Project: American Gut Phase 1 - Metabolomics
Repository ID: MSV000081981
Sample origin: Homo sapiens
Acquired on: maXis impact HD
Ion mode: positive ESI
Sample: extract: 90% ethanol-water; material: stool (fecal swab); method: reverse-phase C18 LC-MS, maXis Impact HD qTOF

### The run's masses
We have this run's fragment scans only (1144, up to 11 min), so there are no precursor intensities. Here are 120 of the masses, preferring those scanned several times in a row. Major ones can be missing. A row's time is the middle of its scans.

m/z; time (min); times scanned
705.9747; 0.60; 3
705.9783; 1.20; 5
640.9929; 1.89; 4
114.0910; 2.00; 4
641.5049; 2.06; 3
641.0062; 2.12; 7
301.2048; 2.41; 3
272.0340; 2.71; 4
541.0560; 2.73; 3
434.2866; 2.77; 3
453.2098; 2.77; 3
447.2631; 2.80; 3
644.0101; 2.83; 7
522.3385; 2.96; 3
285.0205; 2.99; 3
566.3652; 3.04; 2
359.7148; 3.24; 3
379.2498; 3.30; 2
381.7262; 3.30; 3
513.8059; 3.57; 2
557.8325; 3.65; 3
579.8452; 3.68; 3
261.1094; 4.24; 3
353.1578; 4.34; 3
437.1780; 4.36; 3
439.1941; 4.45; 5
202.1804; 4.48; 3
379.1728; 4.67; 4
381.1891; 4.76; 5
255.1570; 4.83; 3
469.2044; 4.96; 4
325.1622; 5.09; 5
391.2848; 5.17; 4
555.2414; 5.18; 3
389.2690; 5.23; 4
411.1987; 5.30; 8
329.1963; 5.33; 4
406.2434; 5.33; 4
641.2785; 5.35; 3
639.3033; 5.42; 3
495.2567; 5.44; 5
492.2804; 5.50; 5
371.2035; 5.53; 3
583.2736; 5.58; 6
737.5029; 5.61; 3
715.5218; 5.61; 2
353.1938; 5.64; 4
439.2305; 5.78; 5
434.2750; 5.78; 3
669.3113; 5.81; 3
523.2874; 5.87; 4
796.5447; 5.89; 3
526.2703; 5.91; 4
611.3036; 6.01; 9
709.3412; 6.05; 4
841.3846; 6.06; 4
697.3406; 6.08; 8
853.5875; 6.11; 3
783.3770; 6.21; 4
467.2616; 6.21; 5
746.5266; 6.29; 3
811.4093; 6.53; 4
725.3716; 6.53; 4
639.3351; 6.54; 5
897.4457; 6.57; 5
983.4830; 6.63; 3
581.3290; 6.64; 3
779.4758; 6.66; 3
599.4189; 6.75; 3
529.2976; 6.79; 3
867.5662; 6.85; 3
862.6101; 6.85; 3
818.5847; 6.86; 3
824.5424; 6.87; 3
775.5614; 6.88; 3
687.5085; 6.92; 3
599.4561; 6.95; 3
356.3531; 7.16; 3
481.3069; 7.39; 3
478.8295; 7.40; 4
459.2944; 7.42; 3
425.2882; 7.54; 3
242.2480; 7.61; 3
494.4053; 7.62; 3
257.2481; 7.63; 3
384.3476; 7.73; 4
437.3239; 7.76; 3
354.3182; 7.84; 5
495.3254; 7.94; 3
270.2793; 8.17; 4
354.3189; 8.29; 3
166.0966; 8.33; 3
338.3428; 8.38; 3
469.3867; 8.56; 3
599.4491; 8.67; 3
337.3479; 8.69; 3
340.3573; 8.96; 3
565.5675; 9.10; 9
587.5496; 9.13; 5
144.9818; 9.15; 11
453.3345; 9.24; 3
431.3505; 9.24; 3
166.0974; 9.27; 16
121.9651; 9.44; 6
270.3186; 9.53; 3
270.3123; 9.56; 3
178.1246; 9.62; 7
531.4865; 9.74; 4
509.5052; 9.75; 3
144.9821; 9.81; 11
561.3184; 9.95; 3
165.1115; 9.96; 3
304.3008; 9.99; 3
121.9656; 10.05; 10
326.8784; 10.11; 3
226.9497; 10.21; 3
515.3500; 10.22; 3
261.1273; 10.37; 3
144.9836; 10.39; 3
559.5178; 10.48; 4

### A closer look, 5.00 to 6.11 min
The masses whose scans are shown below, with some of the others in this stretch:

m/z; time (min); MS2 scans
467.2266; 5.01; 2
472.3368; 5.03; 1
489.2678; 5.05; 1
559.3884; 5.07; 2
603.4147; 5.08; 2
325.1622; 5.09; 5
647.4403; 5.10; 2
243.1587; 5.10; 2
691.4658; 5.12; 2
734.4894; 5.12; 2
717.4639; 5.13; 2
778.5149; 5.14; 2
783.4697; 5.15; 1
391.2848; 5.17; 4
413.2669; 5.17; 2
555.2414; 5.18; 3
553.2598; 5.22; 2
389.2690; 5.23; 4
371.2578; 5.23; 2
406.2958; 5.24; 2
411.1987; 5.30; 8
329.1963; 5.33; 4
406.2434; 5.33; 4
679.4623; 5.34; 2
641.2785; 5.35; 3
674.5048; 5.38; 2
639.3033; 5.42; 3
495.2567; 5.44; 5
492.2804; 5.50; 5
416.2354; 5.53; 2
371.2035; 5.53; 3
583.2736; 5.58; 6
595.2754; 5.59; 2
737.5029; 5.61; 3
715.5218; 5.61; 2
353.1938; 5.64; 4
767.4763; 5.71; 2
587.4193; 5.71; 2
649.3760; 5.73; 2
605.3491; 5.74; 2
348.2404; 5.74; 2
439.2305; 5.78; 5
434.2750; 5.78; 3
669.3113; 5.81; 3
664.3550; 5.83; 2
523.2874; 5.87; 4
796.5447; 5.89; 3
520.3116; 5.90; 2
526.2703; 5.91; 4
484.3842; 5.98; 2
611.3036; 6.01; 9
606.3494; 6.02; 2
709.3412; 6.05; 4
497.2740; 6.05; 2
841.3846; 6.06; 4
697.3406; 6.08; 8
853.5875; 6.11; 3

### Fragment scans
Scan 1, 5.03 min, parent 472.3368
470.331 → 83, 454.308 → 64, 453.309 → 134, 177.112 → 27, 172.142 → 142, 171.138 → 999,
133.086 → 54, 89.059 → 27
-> By mass alone: 171.138 C10H19O2+, 133.086 C6H13O3+. Candidate ion formulas, none certain: C24H46N3O6+, score 0.26.

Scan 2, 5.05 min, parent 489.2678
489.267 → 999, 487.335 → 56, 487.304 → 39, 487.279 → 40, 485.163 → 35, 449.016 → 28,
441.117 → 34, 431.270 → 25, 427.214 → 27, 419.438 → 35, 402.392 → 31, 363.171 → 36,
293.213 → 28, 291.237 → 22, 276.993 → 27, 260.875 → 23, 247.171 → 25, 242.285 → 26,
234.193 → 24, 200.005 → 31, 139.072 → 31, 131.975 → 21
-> Ion formula probably C22H42NaO10+. A better scan would help confirm this.

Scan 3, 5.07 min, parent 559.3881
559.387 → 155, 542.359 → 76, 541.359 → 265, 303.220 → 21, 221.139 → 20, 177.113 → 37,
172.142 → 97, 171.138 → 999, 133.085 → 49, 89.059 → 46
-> By mass alone: 171.138 C10H19O2+. Candidate ion formulas, none certain: C31H51N4O5+, score 0.12.

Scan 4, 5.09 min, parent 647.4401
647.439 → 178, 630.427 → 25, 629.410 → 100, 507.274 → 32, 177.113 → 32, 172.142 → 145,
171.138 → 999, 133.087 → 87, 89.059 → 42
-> By mass alone: 171.138 C10H19O2+, 133.087 C6H13O3+.

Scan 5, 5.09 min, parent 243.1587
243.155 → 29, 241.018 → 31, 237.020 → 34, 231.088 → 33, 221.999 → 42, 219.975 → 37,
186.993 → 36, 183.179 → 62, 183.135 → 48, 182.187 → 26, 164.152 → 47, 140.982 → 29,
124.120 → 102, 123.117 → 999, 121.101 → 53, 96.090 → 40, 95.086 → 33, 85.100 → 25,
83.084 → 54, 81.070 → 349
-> Ion C13H23O4+, likely [M+H]+ of C13H22O4; structure open. A better scan would help confirm this. Confidence 0.88.
Annotated peaks: 81.070: C6H9+ | 121.101: C9H13+ | 123.117: C9H15+

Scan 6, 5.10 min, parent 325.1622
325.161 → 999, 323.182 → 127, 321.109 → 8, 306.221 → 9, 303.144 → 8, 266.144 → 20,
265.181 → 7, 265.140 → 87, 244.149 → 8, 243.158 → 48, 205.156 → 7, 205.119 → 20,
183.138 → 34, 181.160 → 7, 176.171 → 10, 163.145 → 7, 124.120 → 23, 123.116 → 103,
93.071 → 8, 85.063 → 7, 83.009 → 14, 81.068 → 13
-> Ion formula probably C15H26NaO6+. A better scan would help confirm this. Confidence 0.77.
Annotated peaks: 123.116: C9H15+ | 183.138: C11H19O2+ | 205.119: C11H18NaO2+ | 205.156: C12H22NaO+ | 243.158: C13H23O4+ | 265.140: C13H22NaO4+ | 325.161: precursor

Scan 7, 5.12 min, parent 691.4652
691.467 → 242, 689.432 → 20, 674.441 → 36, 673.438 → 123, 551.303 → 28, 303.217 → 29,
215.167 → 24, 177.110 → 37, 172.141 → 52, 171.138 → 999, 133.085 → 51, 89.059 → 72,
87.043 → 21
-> Ion formula probably C32H68NO14+. What was isolated is the M+1 isotope of that ion. Confidence 0.59.

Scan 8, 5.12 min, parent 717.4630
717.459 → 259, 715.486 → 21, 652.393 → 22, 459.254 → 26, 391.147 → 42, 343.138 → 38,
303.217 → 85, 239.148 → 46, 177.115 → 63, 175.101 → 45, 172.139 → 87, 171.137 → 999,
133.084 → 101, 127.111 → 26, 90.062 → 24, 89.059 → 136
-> Likely CCCCCCCC(=O)OCCOCCOCCOCCOCCOCCOCCOCCOCCOCCOCCOCCOCCO (C34H68O15, [M+H]+). Confidence 0.71.
Annotated peaks: 89.059: C4H9O2+ | 171.137: C10H19O2+ | 239.148: C10H23O6+ | 303.217: C16H31O5+ | 717.459: precursor
Ranked candidates for C34H68O15 [M+H]+: CCCCCCCC(=O)OCCOCCOCCOCCOCCOCCOCCOCCOCCOCCOCCOCCOCCO, p=0.71 | not listed, p=0.29

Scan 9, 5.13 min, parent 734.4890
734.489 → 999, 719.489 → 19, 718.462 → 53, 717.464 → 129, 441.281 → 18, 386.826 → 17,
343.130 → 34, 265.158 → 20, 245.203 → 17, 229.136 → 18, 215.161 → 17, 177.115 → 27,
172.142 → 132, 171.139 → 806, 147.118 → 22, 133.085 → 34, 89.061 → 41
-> Elutes with scan 8, and the two masses fit one molecule, C34H68O15, as [M+H]+ there and [M+NH4]+ here. So this ion is probably C34H72NO15+.

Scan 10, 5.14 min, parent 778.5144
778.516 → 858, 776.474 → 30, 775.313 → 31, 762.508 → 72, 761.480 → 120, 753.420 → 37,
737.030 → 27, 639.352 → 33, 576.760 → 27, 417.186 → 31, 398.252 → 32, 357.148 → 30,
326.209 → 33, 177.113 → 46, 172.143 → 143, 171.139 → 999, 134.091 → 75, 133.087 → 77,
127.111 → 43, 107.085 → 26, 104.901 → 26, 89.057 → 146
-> Ion formula probably C36H76NO16+. Another ion of the same compound would help confirm this. Confidence 0.77.
Annotated peaks: 127.111: C8H15O+ | 171.139: C10H19O2+ | 177.113: C8H17O4+ | 778.516: precursor

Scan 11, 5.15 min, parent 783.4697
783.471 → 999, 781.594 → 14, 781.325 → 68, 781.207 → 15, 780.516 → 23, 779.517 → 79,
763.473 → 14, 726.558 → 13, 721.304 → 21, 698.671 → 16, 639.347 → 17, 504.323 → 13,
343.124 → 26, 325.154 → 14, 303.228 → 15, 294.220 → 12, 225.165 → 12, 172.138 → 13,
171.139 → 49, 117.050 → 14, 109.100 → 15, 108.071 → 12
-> Ion formula probably C36H72NaO16+. A better scan would help confirm this.

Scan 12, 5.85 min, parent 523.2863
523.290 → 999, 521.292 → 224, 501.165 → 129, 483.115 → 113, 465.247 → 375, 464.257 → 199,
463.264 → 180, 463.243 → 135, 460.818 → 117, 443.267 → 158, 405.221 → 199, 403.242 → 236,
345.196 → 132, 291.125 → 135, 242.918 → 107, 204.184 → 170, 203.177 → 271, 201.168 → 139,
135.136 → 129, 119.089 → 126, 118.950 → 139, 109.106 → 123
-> Ion formula probably C26H44NaO9+. A better scan would help confirm this.

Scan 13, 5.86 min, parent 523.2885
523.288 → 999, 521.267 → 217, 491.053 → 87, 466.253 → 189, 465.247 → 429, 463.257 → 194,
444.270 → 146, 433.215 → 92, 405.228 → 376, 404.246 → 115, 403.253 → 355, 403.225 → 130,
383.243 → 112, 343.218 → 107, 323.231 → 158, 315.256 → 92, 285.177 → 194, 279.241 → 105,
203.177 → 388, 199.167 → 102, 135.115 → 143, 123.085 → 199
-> Ion formula probably C26H44NaO9+. A better scan would help confirm this.

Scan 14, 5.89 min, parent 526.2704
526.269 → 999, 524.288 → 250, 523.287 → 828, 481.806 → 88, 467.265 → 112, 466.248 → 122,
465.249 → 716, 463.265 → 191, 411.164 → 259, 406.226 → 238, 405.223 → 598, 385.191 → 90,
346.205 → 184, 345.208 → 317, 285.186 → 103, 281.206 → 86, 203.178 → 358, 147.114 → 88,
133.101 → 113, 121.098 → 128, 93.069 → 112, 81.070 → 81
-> Losses from the precursor: C2H4O2 to 466.248, C6H12O6 to 346.205. By mass alone: 133.101 C10H13+, 81.070 C6H9+.

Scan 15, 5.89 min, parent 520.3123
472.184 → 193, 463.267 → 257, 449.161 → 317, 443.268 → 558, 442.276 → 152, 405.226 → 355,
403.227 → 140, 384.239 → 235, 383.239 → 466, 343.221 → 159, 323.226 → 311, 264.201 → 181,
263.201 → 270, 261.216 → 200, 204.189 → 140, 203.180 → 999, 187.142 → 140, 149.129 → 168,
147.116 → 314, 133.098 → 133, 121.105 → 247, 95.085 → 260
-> The ion is C25H46NO10+. A better scan would help confirm this.

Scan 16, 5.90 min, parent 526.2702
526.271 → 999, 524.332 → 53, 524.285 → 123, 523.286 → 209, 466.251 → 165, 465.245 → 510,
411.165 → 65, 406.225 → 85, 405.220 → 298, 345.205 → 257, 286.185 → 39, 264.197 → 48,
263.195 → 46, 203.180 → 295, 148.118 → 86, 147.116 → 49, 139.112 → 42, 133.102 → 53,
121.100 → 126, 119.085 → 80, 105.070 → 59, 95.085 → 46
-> By mass alone: 147.116 C11H15+, 139.112 C9H15O+, 121.100 C9H13+, 119.085 C9H11+, 105.070 C8H9+, 95.085 C7H11+.

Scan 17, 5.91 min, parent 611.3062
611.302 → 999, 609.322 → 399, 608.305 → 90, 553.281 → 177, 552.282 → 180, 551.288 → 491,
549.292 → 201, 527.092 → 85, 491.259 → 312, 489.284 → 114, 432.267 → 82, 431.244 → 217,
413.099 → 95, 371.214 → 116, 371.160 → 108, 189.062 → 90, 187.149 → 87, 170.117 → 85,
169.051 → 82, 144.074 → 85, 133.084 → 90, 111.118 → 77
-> Ion formula probably C29H48NaO12+. A better scan would help confirm this.

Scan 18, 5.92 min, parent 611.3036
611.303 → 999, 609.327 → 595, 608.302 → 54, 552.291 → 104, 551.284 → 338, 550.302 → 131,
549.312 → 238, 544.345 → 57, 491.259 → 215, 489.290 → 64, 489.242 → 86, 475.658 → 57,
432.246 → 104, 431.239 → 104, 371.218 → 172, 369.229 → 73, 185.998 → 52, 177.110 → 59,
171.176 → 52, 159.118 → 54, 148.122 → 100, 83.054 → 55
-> Ion formula probably C29H48NaO12+. Confidence 0.60.
Annotated peaks: 369.229: C20H33O6+ | 371.218: C21H32NaO4+ | 431.239: C23H36NaO6+ | 432.246: C23H37NaO6+• | 489.290: C21H45O12+ | 491.259: C25H40NaO8+ | 611.303: precursor

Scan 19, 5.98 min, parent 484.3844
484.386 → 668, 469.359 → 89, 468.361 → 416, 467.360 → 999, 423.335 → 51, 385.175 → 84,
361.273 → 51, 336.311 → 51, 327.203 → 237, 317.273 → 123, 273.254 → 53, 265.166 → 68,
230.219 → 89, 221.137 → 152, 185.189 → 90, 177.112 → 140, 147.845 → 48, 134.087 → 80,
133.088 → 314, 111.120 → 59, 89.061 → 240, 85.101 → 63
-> Ion formula probably C24H54NO8+. A better scan would help confirm this. Confidence 0.74.
Annotated peaks: 85.101: C6H13+ | 177.112: C8H17O4+ | 185.189: C12H25O+ | 221.137: C10H21O5+ | 327.203: C14H31O8+ | 467.360: C24H51O8+ | 484.386: precursor

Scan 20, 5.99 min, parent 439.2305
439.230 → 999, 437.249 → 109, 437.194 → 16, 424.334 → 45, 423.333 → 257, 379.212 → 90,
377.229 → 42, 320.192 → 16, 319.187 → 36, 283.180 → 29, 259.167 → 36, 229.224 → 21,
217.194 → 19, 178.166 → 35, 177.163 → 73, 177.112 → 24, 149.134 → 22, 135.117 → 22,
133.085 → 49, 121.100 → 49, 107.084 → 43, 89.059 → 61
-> Ion C21H36NaO8+, likely [M+Na]+ of C21H36O8; structure open.

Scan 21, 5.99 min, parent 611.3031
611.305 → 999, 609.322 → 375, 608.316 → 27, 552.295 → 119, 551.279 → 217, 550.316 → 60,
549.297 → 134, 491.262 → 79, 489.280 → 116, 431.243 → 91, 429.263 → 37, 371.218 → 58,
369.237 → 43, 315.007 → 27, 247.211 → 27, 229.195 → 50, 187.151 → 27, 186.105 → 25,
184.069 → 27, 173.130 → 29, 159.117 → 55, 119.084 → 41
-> Ion formula probably C29H48NaO12+. A better scan would help confirm this. Confidence 0.79.
Annotated peaks: 159.117: C12H15+ | 229.195: C17H25+ | 369.237: C22H34NaO3+ | 371.218: C21H32NaO4+ | 429.263: C26H37O5+ | 489.280: C26H42NaO7+ | 551.279: C27H44NaO10+ | 552.295: C29H44O10+• | 611.305: precursor

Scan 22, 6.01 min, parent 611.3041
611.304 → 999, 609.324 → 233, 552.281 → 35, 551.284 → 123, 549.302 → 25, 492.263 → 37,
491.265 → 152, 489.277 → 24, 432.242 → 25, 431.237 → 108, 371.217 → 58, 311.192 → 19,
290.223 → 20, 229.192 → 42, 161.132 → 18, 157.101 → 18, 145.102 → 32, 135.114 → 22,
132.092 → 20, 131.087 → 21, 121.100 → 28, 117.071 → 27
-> Ion formula probably C29H48NaO12+. A better scan would help confirm this. Confidence 0.86.
Annotated peaks: 117.071: C9H9+ | 121.100: C9H13+ | 145.102: C11H13+ | 157.101: C12H13+ | 161.132: C12H17+ | 371.217: C21H32NaO4+ | 491.265: C27H39O8+ | 549.302: C28H46NaO9+ | 611.304: precursor

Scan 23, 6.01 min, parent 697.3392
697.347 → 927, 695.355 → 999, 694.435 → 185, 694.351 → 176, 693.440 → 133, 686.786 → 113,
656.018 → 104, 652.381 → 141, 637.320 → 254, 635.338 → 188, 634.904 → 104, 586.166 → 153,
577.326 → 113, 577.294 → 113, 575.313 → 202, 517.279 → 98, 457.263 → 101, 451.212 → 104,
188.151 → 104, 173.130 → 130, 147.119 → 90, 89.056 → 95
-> No confident match or formula.

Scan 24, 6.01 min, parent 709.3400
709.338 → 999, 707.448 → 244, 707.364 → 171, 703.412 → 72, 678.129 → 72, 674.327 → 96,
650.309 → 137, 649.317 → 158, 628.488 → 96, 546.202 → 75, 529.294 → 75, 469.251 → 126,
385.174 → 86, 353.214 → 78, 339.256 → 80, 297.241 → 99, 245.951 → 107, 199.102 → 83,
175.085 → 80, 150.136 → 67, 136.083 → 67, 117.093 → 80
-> Ion formula probably C34H54NaO14+. A better scan would help confirm this.

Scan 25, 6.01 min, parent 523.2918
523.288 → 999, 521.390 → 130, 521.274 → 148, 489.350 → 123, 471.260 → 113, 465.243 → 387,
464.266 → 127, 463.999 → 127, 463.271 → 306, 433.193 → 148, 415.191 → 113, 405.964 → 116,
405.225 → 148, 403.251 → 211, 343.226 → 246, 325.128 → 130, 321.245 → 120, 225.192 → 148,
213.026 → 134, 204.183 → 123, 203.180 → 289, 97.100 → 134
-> Ion formula probably C28H43O9+. A better scan would help confirm this.

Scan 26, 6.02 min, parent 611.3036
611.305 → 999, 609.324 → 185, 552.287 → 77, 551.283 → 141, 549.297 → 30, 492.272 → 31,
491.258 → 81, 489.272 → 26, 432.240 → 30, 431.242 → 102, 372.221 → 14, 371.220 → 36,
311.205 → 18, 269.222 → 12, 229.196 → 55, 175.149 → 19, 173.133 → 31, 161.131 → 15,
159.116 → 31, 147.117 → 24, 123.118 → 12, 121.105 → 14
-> Ion formula probably C29H48NaO12+. A better scan would help confirm this. Confidence 0.80.
Annotated peaks: 147.117: C11H15+ | 159.116: C12H15+ | 173.133: C13H17+ | 311.205: C14H31O7+ | 371.220: C21H32NaO4+ | 431.242: C23H36NaO6+ | 491.258: C25H40NaO8+ | 492.272: C27H40O8+• | 551.283: C27H44NaO10+ | 552.287: C27H45NaO10+• | 611.305: precursor

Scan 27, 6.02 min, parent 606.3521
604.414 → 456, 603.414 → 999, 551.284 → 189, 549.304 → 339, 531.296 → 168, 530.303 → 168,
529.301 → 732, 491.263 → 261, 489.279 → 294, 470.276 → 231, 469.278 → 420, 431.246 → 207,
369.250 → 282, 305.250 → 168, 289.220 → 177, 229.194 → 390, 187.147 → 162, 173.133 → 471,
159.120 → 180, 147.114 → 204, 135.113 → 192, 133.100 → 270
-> Ion formula probably C29H52NO12+. A better scan would help confirm this.

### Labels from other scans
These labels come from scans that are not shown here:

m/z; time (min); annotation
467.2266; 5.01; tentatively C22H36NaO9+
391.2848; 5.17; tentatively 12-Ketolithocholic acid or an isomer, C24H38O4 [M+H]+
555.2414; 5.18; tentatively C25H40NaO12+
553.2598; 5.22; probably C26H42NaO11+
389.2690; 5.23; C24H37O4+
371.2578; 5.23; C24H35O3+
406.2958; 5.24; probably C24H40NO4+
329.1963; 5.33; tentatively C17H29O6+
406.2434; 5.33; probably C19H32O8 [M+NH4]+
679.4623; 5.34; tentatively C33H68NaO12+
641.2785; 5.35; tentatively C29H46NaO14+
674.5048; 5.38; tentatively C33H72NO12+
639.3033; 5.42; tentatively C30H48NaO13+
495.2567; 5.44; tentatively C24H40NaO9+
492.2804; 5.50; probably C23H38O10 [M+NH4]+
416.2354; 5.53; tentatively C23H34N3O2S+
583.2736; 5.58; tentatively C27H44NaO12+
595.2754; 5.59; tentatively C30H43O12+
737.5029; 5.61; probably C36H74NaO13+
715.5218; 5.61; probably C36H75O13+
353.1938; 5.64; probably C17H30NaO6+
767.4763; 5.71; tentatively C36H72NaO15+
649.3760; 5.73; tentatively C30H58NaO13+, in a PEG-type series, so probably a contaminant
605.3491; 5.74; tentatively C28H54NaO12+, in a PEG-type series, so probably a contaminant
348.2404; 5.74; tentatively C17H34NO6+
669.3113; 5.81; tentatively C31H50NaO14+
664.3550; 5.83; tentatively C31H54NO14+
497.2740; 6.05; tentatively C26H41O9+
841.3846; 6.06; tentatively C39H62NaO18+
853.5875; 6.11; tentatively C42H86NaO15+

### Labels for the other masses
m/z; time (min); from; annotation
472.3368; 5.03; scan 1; not assigned
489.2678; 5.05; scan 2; tentatively C22H42NaO10+
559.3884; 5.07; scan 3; not assigned
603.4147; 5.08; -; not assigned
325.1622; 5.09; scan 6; tentatively C15H26NaO6+
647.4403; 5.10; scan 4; not assigned
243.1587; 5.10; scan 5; probably C13H22O4 [M+H]+
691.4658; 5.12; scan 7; perhaps an isotope peak of C32H68NO14+
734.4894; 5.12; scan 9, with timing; probably [M+NH4]+ of the molecule that gives 717.4639 (C34H68O15), usually a lab contaminant
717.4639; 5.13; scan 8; likely CCCCCCCC(=O)OCCOCCOCCOCCOCCOCCOCCOCCOCCOCCOCCOCCOCCO, C34H68O15 [M+H]+, usually a lab contaminant
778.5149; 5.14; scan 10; tentatively C36H76NO16+
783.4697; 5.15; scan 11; tentatively C36H72NaO16+
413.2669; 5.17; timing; probably [M+Na]+ of the molecule that gives 391.2848 (tentatively 12-Ketolithocholic acid or an isomer)
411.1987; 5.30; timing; probably [M+Na]+ of the molecule that gives 406.2434 (C19H32O8)
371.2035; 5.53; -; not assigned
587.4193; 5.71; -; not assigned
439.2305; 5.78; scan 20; probably C21H36O8 [M+Na]+
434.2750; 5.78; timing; probably [M+NH4]+ of the molecule that gives 439.2305 (C21H36O8)
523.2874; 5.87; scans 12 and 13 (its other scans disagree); tentatively C26H44NaO9+
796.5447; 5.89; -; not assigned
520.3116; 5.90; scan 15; probably C25H46NO10+
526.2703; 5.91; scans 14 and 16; not assigned
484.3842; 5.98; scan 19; tentatively C24H54NO8+
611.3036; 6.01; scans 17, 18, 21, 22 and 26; tentatively C29H48NaO12+
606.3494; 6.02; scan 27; tentatively C29H52NO12+
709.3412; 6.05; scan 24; tentatively C34H54NaO14+
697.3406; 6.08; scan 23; not assigned

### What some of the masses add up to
- At 5.13 min, 2 masses probably come from one molecule, likely CCCCCCCC(=O)OCCOCCOCCOCCOCCOCCOCCOCCOCCOCCOCCOCCOCCO (C34H68O15), usually a lab contaminant: 717.4639 [M+H]+ and 734.4894 [M+NH4]+.
- At 5.17 min, 2 masses probably come from one molecule, tentatively 12-Ketolithocholic acid or an isomer (C24H38O4): 391.2848 [M+H]+ and 413.2669 [M+Na]+.
- At 5.33 min, 2 masses probably come from one molecule, C19H32O8: 406.2434 [M+NH4]+ and 411.1987 [M+Na]+.
- At 5.78 min, 2 masses probably come from one molecule, C21H36O8: 439.2305 [M+Na]+ and 434.2750 [M+NH4]+.